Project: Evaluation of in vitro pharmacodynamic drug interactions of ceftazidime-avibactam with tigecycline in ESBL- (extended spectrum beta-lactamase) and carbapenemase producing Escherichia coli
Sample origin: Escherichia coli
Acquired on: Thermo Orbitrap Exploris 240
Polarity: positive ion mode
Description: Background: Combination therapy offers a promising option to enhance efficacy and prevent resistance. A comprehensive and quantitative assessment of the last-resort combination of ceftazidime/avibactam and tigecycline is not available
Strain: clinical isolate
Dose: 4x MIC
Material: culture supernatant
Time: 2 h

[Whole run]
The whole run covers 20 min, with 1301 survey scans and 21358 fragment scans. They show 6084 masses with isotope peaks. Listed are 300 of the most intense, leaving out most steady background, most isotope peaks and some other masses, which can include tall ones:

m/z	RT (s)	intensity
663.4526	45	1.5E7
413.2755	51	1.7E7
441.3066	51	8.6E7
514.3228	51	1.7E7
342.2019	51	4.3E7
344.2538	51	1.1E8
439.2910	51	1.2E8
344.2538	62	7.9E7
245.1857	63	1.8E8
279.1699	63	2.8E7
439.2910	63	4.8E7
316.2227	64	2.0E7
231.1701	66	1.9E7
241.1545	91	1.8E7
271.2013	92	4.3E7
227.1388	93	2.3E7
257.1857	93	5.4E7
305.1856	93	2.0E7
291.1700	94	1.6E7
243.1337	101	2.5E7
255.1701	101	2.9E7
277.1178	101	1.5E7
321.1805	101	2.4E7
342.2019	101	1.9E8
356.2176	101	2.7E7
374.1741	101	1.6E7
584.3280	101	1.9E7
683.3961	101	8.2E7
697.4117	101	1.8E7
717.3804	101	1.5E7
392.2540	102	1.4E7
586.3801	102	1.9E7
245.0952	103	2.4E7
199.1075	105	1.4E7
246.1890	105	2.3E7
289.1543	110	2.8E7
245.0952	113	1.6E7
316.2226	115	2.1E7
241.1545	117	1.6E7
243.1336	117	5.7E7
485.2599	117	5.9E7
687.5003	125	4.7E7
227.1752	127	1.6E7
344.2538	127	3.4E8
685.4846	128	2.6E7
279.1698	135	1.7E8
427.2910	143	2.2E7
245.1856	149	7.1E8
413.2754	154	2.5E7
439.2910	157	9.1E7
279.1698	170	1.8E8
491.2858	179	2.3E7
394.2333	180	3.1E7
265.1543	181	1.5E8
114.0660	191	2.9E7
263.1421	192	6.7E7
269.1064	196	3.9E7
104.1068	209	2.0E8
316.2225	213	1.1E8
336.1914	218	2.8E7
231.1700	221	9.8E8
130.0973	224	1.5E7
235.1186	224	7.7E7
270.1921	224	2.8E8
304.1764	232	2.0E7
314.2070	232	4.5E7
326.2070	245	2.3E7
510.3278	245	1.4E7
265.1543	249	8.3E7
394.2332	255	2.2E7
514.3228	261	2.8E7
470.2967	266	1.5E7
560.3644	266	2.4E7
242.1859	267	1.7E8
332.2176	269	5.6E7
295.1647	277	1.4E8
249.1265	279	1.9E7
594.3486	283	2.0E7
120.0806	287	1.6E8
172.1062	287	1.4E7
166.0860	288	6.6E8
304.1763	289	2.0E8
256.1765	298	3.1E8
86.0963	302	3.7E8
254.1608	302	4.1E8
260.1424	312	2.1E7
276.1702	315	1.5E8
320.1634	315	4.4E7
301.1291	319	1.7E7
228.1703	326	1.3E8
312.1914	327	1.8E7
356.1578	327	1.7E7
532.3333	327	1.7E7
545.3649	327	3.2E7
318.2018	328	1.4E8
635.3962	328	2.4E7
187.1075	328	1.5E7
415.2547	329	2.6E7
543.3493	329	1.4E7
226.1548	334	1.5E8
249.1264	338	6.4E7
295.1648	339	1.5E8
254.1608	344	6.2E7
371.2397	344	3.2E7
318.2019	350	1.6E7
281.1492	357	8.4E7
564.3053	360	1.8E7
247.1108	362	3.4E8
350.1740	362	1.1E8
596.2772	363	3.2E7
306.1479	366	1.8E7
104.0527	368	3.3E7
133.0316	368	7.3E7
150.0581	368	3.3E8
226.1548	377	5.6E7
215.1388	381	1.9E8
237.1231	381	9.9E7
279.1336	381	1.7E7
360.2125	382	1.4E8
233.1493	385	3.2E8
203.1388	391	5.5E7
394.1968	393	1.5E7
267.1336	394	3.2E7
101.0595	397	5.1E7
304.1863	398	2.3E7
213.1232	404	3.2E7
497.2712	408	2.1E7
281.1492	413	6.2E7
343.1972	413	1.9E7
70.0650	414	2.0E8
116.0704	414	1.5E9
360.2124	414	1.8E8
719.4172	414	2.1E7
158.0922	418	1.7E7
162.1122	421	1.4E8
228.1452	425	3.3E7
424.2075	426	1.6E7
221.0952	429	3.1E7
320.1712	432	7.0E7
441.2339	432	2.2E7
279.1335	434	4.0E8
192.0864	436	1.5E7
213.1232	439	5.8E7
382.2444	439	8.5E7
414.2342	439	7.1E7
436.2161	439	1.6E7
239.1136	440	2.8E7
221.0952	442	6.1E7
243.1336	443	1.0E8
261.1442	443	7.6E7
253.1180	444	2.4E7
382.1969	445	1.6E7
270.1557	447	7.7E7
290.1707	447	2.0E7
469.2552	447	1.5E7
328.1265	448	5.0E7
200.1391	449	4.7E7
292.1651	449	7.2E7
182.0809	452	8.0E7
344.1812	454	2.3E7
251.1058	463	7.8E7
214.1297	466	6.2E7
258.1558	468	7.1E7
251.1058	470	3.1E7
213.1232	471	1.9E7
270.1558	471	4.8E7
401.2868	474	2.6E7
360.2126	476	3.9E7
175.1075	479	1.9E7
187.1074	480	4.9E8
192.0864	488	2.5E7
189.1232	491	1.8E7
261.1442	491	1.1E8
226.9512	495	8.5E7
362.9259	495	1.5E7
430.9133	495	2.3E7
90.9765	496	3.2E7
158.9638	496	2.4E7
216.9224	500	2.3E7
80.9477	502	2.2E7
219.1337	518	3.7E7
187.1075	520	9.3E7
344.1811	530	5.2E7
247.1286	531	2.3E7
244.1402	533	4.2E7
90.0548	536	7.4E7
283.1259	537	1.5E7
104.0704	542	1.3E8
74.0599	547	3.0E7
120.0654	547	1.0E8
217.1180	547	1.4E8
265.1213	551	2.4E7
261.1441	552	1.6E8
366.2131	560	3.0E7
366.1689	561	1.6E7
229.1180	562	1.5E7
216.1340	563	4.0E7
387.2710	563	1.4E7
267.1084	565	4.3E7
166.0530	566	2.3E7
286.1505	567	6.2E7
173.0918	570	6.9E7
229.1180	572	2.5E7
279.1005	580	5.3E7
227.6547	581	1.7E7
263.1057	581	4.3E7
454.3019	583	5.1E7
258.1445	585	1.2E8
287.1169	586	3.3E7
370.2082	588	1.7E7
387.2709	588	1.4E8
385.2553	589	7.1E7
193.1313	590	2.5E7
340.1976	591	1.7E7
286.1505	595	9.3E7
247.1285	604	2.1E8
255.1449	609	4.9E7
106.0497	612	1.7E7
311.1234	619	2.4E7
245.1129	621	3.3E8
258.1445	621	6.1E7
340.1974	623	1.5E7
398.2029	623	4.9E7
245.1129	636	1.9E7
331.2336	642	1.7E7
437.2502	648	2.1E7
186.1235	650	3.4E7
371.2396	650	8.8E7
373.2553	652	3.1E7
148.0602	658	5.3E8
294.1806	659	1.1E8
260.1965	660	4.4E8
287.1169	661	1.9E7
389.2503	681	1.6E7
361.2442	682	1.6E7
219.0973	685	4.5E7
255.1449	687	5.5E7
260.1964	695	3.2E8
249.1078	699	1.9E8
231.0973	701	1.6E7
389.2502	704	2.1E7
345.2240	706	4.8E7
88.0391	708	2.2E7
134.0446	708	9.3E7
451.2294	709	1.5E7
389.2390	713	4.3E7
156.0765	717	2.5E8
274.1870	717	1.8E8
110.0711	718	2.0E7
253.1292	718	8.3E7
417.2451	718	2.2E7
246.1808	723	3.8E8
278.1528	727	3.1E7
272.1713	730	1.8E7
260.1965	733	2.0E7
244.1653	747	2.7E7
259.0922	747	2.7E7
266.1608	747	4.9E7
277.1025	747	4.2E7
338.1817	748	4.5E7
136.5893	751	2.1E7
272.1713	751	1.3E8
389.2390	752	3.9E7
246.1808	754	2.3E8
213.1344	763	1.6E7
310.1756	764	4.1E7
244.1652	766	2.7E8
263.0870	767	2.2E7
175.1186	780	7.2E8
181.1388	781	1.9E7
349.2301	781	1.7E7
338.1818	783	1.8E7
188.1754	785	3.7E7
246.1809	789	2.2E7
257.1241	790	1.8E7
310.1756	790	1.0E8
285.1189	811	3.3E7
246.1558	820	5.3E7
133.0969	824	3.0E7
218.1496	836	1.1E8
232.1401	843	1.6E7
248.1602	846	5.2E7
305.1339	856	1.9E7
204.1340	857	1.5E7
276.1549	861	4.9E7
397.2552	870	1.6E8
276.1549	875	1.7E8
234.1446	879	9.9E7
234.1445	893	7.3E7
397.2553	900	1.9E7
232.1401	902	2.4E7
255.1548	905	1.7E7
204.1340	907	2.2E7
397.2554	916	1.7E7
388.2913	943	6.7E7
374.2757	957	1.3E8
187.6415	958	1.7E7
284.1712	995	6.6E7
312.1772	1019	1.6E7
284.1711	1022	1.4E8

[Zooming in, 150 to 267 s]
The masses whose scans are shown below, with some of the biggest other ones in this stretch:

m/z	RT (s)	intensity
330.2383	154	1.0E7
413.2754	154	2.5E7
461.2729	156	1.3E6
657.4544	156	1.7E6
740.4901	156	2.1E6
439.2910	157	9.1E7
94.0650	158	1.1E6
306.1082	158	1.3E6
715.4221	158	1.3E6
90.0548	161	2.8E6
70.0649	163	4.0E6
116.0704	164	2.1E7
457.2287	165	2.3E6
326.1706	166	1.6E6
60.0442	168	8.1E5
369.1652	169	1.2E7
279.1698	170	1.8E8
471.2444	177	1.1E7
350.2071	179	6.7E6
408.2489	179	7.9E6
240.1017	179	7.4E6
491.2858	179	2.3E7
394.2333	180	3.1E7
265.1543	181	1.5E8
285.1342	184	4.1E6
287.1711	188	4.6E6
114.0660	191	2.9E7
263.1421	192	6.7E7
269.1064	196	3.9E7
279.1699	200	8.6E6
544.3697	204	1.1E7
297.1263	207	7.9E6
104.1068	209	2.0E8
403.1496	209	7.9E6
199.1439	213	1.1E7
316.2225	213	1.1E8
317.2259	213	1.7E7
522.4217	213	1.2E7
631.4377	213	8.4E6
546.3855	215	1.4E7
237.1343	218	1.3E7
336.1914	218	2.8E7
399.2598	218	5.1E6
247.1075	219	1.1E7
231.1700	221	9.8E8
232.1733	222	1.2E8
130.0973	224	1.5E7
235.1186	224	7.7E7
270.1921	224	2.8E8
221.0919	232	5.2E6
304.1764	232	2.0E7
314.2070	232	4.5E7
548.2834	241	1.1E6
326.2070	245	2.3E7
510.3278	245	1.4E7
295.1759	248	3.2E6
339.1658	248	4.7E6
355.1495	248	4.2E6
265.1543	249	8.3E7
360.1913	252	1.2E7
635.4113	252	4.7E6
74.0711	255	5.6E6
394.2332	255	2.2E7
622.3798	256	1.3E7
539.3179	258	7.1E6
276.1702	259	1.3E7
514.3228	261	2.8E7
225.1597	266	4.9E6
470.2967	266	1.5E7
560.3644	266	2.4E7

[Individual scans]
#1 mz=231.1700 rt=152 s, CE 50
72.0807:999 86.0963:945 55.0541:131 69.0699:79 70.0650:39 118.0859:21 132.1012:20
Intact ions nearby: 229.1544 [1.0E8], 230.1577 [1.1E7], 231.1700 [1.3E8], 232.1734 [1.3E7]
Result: [M+H]+ of ValylIsoleucine (C11H22N2O3); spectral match. CCC(C)C(NC(=O)C(N)C(C)C)C(=O)O Alternative with the same formula: Leucylvaline (CC(C)CC(N)C(=O)NC(C(=O)O)C(C)C). Belongs to Carboxylic acids and derivatives.
Annotated peaks: m/z 132.1012 C6H14NO2+ loss of C5H9NO | m/z 86.0963 C5H12N+ loss of C6H11NO3 | m/z 72.0807 C4H10N+ loss of C7H13NO3 | m/z 70.0650 C4H8N+ loss of C7H15NO3 | m/z 55.0541 C4H7+ loss of C7H16N2O3

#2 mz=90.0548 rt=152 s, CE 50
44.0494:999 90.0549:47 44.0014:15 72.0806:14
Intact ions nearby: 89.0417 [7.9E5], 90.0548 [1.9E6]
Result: Composition C3H8NO2+; not identified further. Estimated probability 1.00.
Annotated peaks: m/z 90.0549 precursor | m/z 44.0494 C2H6N+ loss of CH2O2

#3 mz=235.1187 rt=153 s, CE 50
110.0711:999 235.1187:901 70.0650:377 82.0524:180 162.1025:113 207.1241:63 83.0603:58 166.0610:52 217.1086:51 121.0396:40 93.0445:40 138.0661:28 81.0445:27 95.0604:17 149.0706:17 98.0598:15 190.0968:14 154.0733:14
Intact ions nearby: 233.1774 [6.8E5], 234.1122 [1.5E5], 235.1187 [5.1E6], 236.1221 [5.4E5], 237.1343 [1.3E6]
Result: [M+H]+, C11H14N4O2, O=C1NC(Cc2cnc[nH]2)C(=O)N2CCCC12, Cyclo(his-pro) [level 2]. Compound class: Organic acids and derivatives > Carboxylic acids and derivatives.
Annotated peaks: m/z 235.1187 precursor | m/z 217.1086 C11H13N4O+ loss of H2O | m/z 207.1241 C10H15N4O+ loss of CO | m/z 190.0968 C10H12N3O+ loss of CH3NO | m/z 166.0610 C7H8N3O2+ loss of C4H7N | m/z 162.1025 C9H12N3+ loss of C2H3NO2 | m/z 149.0706 C8H9N2O+ loss of C3H6N2O | m/z 138.0661 C6H8N3O+ loss of C5H7NO | m/z 121.0396 C6H5N2O+ loss of C5H10N2O | m/z 110.0711 C5H8N3+ loss of C6H7NO2 | m/z 98.0598 C5H8NO+ loss of C6H7N3O | m/z 95.0604 C5H7N2+ loss of C6H8N2O2 | m/z 93.0445 C5H5N2+ loss of C6H10N2O2 | m/z 83.0603 C4H7N2+ loss of C7H8N2O2 | m/z 81.0445 C4H5N2+ loss of C7H10N2O2 | m/z 70.0650 C4H8N+ loss of C7H7N3O2

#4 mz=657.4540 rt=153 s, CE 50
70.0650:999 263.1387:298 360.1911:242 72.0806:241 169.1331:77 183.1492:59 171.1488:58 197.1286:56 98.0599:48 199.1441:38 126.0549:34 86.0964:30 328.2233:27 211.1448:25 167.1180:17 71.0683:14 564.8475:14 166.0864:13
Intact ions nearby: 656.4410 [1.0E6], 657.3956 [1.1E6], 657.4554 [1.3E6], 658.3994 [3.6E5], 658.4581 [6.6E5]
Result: Ranked ion formulas (unconfirmed): C32H61N6O8+, score 0.81. The first would be C32H60N6O8 as [M+H]+. Assuming C32H61N6O8+: fragments: 360.1911 C19H26N3O4+, 263.1387 C14H19N2O3+, 197.1286 C10H17N2O2+, 183.1492 C10H19N2O+, 171.1488 C9H19N2O+, 169.1331 C9H17N2O+, 98.0599 C5H8NO+, 72.0806 C4H10N+, 70.0650 C4H8N+.

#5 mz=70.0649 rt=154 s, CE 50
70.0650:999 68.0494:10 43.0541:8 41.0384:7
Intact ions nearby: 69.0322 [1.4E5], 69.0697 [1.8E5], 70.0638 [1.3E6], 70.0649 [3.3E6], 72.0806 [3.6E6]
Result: Composition C4H8N+; not identified further. Estimated probability 0.99.
Annotated peaks: m/z 70.0650 precursor | m/z 43.0541 C3H7+ loss of HCN | m/z 41.0384 C3H5+ loss of CH3N

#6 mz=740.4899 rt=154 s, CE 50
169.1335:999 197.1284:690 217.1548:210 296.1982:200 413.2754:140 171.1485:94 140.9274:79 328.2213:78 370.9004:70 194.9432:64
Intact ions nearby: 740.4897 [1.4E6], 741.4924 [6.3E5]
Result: Low-mass fragments fit 171.1485 C9H19N2O+, 169.1335 C9H17N2O+.

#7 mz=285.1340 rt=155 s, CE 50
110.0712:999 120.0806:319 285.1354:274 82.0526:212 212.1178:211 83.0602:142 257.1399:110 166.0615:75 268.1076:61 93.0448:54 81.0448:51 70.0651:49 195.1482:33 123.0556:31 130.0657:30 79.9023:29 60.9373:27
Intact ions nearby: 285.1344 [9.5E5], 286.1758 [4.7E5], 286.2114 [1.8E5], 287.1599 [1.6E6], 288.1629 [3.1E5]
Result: [M+H]+ of C15H16N4O2; probably CYCLO(-HIS-PHE), O=C1NC(Cc2cnc[nH]2)C(=O)NC1Cc1ccccc1 or a near isomer. Estimated probability 0.71. Likely class: Carboxylic acids and derivatives.
Annotated peaks: m/z 285.1354 precursor | m/z 268.1076 C15H14N3O2+ loss of NH3 | m/z 257.1399 C14H17N4O+ loss of CO | m/z 212.1178 C13H14N3+ loss of C2H3NO2 | m/z 166.0615 C7H8N3O2+ loss of C8H9N | m/z 120.0806 C8H10N+ loss of C7H7N3O2 | m/z 110.0712 C5H8N3+ loss of C10H9NO2 | m/z 93.0448 C5H5N2+ loss of C10H12N2O2 | m/z 83.0602 C4H7N2+ | m/z 81.0448 C4H5N2+ | m/z 70.0651 C4H8N+

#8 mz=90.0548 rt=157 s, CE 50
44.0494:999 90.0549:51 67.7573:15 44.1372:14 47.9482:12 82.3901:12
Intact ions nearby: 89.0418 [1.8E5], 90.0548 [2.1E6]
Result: Composition C3H8NO2+; not identified further. This scan alone may not settle the call. Estimated probability 0.98.
Annotated peaks: m/z 90.0549 precursor | m/z 44.0494 C2H6N+ loss of CH2O2
Ranked candidates for C3H7NO2 [M+H]+: Alanine, CC(N)C(=O)O 10% | Sarcosine, CNCC(=O)O 3% | something else 87%

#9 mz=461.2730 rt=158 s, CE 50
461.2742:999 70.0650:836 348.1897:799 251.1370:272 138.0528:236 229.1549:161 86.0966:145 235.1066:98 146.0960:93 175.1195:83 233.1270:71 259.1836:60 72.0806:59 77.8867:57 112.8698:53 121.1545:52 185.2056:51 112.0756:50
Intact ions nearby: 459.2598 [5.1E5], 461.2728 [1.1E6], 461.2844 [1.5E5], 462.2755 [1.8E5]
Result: C22H38N4NaO5+; most likely C22H38N4O5 as [M+Na]+. No structure assigned. Estimated probability 0.85.
Annotated peaks: m/z 461.2742 precursor | m/z 348.1897 C16H27N3NaO4+ loss of C6H11NO | m/z 251.1370 C11H20N2NaO3+ | m/z 235.1066 C12H15N2O3+ | m/z 229.1549 C11H21N2O3+ | m/z 146.0960 C10H12N+ | m/z 138.0528 C5H9NNaO2+ | m/z 112.0756 C6H10NO+ | m/z 86.0966 C5H12N+ | m/z 72.0806 C4H10N+ | m/z 70.0650 C4H8N+
Ranked candidates for C22H38N4O5 [M+Na]+: CC(C)CC(N)C(=O)N1CCCC1C(=O)N1CCCC1C(=O)NC(CC(C)C)C(=O)O 5% | CCC(C)C(N)C(=O)N1CCCC1C(=O)N1CCCC1C(=O)NC(C(=O)O)C(C)CC (in silico) 4% | CCC(C)C(N)C(=O)N1CCCC1C(=O)N1CCCC1C(=O)NC(CC(C)C)C(=O)O (in silico) 4% | something else 87%

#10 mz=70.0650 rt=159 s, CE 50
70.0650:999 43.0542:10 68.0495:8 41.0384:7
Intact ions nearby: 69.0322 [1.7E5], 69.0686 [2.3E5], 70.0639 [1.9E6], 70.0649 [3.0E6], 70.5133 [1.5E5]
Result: Composition C4H8N+; not identified further. Estimated probability 0.99.
Annotated peaks: m/z 70.0650 precursor | m/z 43.0542 C3H7+ loss of HCN | m/z 41.0384 C3H5+ loss of CH3N

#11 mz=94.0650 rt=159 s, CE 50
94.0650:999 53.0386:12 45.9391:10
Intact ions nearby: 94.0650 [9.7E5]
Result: Composition C6H8N+; not identified further. This scan alone may not settle the call. Estimated probability 0.93.
Annotated peaks: m/z 94.0650 precursor | m/z 53.0386 C4H5+ loss of C2H3N

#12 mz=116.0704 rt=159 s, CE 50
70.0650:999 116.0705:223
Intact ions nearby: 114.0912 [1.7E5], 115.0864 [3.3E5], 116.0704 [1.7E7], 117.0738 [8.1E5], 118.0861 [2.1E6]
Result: C5H10NO2+; most likely C5H9NO2 as [M+H]+. No structure assigned. Estimated probability 0.78. Likely class: Carboxylic acids and derivatives. This scan alone may not settle the call.
Annotated peaks: m/z 116.0705 precursor | m/z 70.0650 C4H8N+ loss of CH2O2
Ranked candidates for C5H9NO2 [M+H]+: Proline, O=C(O)C1CCCN1 33% | something else 67%

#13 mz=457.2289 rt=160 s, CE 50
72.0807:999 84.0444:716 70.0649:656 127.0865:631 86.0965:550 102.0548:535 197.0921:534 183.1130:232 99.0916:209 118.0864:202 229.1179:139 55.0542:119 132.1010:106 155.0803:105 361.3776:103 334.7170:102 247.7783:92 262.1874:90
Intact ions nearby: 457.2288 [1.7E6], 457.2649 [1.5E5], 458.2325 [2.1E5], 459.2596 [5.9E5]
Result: Low-mass fragments fit 127.0865 C6H11N2O+, 118.0864 C5H12NO2+, 102.0548 C4H8NO2+, 99.0916 C5H11N2+, 86.0965 C5H12N+, 84.0444 C4H6NO+, 72.0807 C4H10N+, 70.0649 C4H8N+, 55.0542 C4H7+. Possible markers: 86.0965 (leucine or isoleucine immonium), 84.0444 (glutamate or glutamine fragment), 70.0649 (proline immonium). Ranked ion formulas (unconfirmed): C20H33N4O8+, score 0.34.

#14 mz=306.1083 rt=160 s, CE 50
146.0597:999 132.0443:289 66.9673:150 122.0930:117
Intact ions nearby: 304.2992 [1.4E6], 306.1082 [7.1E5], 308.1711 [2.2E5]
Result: C14H16N3O5+; most likely C14H15N3O5 as [M+H]+. No structure assigned. Estimated probability 0.73.
Annotated peaks: m/z 146.0597 C9H8NO+ loss of C5H8N2O4 | m/z 132.0443 C8H6NO+ loss of C6H10N2O4
Ranked candidates for C14H15N3O5 [M+H]+: N-[(1-oxo-1,3-dihydro-2H-isoindol-2-yl)acetyl]glycylglycine, O=C(O)CNC(=O)CNC(=O)CN1Cc2ccccc2C1=O 10% | something else 90%

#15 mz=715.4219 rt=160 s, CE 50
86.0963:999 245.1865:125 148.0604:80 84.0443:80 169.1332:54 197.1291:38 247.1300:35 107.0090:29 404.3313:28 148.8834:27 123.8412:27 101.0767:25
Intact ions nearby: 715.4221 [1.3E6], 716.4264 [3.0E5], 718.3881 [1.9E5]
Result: Low-mass fragments fit 169.1332 C9H17N2O+, 148.0604 C5H10NO4+, 86.0963 C5H12N+, 84.0443 C4H6NO+. Possible markers: 86.0963 (leucine or isoleucine immonium).

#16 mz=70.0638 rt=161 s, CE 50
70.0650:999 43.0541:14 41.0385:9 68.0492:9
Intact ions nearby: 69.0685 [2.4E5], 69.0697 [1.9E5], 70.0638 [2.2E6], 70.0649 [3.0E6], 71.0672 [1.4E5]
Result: Ion formula probably C4H8N+. Estimated probability 0.88.
Annotated peaks: m/z 70.0650 precursor | m/z 43.0541 C3H7+ loss of HCN | m/z 41.0385 C3H5+ loss of CH3N

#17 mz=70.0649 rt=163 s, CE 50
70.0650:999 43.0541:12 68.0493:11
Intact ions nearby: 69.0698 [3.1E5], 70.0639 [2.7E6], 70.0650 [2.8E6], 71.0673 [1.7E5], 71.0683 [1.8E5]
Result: Composition C4H8N+; not identified further. Possibly formed in the source. Estimated probability 0.99.
Annotated peaks: m/z 70.0650 precursor | m/z 43.0541 C3H7+ loss of HCN

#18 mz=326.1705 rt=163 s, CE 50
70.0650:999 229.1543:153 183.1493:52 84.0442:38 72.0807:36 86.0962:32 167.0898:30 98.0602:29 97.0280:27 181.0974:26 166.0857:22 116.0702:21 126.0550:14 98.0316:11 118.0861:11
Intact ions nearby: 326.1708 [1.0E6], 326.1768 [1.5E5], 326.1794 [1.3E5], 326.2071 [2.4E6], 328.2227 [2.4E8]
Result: C15H24N3O5+; most likely C15H23N3O5 as [M+H]+. No structure assigned. Estimated probability 0.77. The spectrum may be mixed.
Annotated peaks: m/z 229.1543 C11H21N2O3+ loss of C4H3NO2 | m/z 183.1493 C10H19N2O+ loss of C5H5NO4 | m/z 70.0650 C4H8N+
Ranked candidates for C15H23N3O5 [M+H]+: CC(C)C(NC(=O)C1CCCN1C(=O)C1CCC(=O)N1)C(=O)O (in silico) 10% | something else 90%

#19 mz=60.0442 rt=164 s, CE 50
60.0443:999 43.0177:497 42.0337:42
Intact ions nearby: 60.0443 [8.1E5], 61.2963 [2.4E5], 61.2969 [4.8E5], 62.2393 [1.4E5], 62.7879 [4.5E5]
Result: Composition C2H6NO+; not identified further. Estimated probability 1.00. Likely class: Carboximidic acids and derivatives. Possibly formed in the source.
Annotated peaks: m/z 60.0443 precursor | m/z 43.0177 C2H3O+ loss of NH3 | m/z 42.0337 C2H4N+ loss of H2O

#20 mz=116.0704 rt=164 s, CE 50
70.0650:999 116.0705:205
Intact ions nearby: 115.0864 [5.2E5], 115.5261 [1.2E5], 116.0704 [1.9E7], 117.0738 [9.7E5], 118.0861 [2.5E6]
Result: C5H10NO2+; most likely C5H9NO2 as [M+H]+. No structure assigned. Estimated probability 0.78. Likely class: Carboxylic acids and derivatives. This scan alone may not settle the call.
Annotated peaks: m/z 116.0705 precursor | m/z 70.0650 C4H8N+ loss of CH2O2
Ranked candidates for C5H9NO2 [M+H]+: Proline, O=C(O)C1CCCN1 33% | something else 67%

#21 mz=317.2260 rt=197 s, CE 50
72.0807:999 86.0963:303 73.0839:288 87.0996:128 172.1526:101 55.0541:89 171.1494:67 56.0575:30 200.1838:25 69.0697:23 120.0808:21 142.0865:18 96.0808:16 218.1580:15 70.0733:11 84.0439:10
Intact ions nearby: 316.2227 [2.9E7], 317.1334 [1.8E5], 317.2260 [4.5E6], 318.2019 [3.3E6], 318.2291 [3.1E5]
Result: [M+H]+ of C15H29N3O4; probably CC(C)C(N)C(=O)NC(C(=O)NC(C(=O)O)C(C)C)C(C)C or a near isomer. Estimated probability 0.72. Likely class: Polypeptides. What was isolated is the M+1 isotope of that ion.

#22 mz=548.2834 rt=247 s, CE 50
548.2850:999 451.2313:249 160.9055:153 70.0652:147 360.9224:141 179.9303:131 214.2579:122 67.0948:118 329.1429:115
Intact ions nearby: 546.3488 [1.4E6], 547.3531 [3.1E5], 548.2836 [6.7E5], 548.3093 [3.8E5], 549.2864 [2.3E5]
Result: Composition C25H43KN5O6+; not identified further. This ion alone may not settle the call.

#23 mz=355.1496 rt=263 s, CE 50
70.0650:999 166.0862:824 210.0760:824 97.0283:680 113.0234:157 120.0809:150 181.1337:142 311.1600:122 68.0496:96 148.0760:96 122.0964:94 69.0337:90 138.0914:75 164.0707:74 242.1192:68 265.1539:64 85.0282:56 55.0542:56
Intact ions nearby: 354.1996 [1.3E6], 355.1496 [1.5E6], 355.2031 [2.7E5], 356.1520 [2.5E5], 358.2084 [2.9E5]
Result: C16H23N2O7+; most likely C16H22N2O7 as [M+H]+. No structure assigned. Estimated probability 0.89. Likely class: Carboxylic acids and derivatives.
Annotated peaks: m/z 311.1600 C15H23N2O5+ loss of CO2 | m/z 265.1539 C14H21N2O3+ loss of C2H2O4 | m/z 210.0760 C10H12NO4+ loss of C6H11NO3 | m/z 181.1337 C10H17N2O+ loss of C6H6O6 | m/z 166.0862 C9H12NO2+ loss of C7H11NO5 | m/z 164.0707 C9H10NO2+ loss of C7H13NO5 | m/z 148.0760 C9H10NO+ | m/z 138.0914 C8H12NO+ | m/z 122.0964 C8H12N+ | m/z 120.0809 C8H10N+ | m/z 113.0234 C5H5O3+ | m/z 97.0283 C5H5O2+ | m/z 85.0282 C4H5O2+ | m/z 70.0650 C4H8N+ | m/z 69.0337 C4H5O+ | m/z 68.0496 C4H6N+ | m/z 55.0542 C4H7+

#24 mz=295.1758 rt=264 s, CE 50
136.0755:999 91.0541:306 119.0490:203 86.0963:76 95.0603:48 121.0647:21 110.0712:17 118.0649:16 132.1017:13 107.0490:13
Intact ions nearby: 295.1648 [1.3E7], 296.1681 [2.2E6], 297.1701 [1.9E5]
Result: Ion formula probably C14H23N4O3+. Estimated probability 0.64. The spectrum may be mixed.
Annotated peaks: m/z 136.0755 C8H10NO+ loss of C6H13N3O2 | m/z 119.0490 C8H7O+ loss of C6H16N4O2 | m/z 95.0603 C5H7N2+ | m/z 91.0541 C7H7+ | m/z 86.0963 C5H12N+

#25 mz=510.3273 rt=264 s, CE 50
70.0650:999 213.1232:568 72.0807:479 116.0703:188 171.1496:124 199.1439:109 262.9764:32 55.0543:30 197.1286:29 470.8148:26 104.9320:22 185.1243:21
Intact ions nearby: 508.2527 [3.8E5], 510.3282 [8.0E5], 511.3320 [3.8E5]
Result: Tentatively CC(C)C(N)C(=O)NC(C(=O)NC(C(=O)N1CCCC1C(=O)N1CCCC1C(=O)O)C(C)C)C(C)C or a related isomer (C25H43N5O6, [M+H]+). Estimated probability 0.53. Likely class: Polypeptides.
Annotated peaks: m/z 213.1232 C10H17N2O3+ | m/z 199.1439 C10H19N2O2+ | m/z 171.1496 C9H19N2O+ | m/z 116.0703 C5H10NO2+ | m/z 72.0807 C4H10N+ | m/z 70.0650 C4H8N+
Ranked candidates for C25H43N5O6 [M+H]+: CC(C)C(N)C(=O)NC(C(=O)NC(C(=O)N1CCCC1C(=O)N1CCCC1C(=O)O)C(C)C)C(C)C 47% | something else 53%

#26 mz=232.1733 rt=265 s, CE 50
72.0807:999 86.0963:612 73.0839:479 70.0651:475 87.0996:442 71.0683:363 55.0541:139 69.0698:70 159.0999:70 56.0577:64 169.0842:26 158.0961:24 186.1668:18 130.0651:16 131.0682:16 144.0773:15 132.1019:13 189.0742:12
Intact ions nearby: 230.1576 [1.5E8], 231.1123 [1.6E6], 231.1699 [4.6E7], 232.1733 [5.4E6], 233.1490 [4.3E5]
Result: Tentatively ValylIsoleucine, CCC(C)C(NC(=O)C(N)C(C)C)C(=O)O or a related isomer (C11H22N2O3, [M+H]+). Estimated probability 0.51. Likely class: Carboxylic acids and derivatives. What was isolated is the M+1 isotope of that ion.

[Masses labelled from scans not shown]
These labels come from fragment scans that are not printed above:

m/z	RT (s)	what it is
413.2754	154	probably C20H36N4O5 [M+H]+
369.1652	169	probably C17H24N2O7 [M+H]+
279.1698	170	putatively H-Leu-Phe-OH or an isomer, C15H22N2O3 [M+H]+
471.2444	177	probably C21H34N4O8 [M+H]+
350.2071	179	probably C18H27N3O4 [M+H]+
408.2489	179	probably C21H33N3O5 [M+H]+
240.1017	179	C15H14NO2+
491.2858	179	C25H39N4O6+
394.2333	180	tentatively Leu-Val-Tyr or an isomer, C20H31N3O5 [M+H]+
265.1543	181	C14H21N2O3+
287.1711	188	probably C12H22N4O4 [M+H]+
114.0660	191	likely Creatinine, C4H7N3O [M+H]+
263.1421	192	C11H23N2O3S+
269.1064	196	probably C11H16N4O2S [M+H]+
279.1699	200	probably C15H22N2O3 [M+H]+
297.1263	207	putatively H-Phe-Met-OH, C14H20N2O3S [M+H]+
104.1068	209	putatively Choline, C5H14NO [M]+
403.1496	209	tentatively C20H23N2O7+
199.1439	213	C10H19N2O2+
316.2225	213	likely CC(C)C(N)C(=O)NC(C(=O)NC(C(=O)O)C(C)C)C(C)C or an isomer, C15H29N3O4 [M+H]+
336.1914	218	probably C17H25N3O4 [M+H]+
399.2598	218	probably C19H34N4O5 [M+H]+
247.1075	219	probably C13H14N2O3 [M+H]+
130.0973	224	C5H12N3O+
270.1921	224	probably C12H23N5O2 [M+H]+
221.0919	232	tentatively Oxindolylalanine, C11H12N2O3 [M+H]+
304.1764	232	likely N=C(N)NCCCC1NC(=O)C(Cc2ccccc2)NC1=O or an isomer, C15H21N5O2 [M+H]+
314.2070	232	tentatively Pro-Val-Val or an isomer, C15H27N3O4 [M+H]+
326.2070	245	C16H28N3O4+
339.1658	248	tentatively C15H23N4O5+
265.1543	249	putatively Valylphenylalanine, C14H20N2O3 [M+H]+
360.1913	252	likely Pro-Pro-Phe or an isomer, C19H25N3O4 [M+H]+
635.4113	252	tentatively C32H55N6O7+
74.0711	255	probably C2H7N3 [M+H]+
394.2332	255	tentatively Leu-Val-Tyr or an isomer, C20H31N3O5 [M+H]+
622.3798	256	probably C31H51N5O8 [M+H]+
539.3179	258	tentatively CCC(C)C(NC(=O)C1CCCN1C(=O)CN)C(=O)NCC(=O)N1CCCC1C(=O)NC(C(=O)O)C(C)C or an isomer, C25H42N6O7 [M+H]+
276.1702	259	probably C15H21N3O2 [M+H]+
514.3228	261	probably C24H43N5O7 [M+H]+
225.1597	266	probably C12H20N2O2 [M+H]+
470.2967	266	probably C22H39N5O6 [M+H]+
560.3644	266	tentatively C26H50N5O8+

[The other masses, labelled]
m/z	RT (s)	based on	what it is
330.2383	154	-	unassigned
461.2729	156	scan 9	probably C22H38N4O5 [M+Na]+
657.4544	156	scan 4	unassigned
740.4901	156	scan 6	unassigned
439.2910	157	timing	probably [M+H]+ of the molecule that gives 461.2729 (C22H38N4O5)
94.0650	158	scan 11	probably C6H8N+
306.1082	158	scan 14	probably C14H15N3O5 [M+H]+
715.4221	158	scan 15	unassigned
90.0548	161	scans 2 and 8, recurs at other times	C3H8NO2+ (perhaps background, or a peak's tail)
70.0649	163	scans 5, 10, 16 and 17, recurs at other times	C4H8N+ (perhaps background, or a peak's tail)
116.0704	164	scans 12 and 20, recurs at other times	probably C5H9NO2 [M+H]+ (perhaps background, or a peak's tail)
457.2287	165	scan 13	unassigned
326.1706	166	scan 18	probably C15H23N3O5 [M+H]+ (the spectrum may be mixed)
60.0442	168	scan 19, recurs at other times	C2H6NO+ (perhaps background, or a peak's tail)
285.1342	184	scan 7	likely CYCLO(-HIS-PHE) or an isomer, C15H16N4O2 [M+H]+
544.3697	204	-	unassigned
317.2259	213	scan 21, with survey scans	probably an isotope peak of 316.2225
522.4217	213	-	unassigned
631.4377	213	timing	probably [2M+H]+ of the molecule that gives 316.2225 (likely CC(C)C(N)C(=O)NC(C(=O)NC(C(=O)O)C(C)C)C(C)C or an isomer)
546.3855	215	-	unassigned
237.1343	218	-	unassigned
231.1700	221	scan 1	putatively ValylIsoleucine or an isomer, C11H22N2O3 [M+H]+
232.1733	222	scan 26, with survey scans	probably an isotope peak of 231.1700
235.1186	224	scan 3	putatively Cyclo(his-pro), C11H14N4O2 [M+H]+
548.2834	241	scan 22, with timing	probably [M+K]+ of the molecule that gives 510.3278 (C25H43N5O6)
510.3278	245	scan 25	tentatively CC(C)C(N)C(=O)NC(C(=O)NC(C(=O)N1CCCC1C(=O)N1CCCC1C(=O)O)C(C)C)C(C)C or an isomer, C25H43N5O6 [M+H]+
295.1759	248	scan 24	tentatively C14H23N4O3+ (the spectrum may be mixed)
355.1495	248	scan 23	probably C16H22N2O7 [M+H]+

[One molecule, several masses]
- At 156 s, 2 masses probably come from one molecule, C22H38N4O5: 461.2729 [M+Na]+ and 439.2910 [M+H]+.
- At 213 s, 2 masses probably come from one molecule, likely CC(C)C(N)C(=O)NC(C(=O)NC(C(=O)O)C(C)C)C(C)C or an isomer (C15H29N3O4): 316.2225 [M+H]+ and 631.4377 [2M+H]+.
- At 245 s, 2 masses probably come from one molecule, tentatively CC(C)C(N)C(=O)NC(C(=O)NC(C(=O)N1CCCC1C(=O)N1CCCC1C(=O)O)C(C)C)C(C)C or an isomer (C25H43N5O6): 510.3278 [M+H]+ and 548.2834 [M+K]+.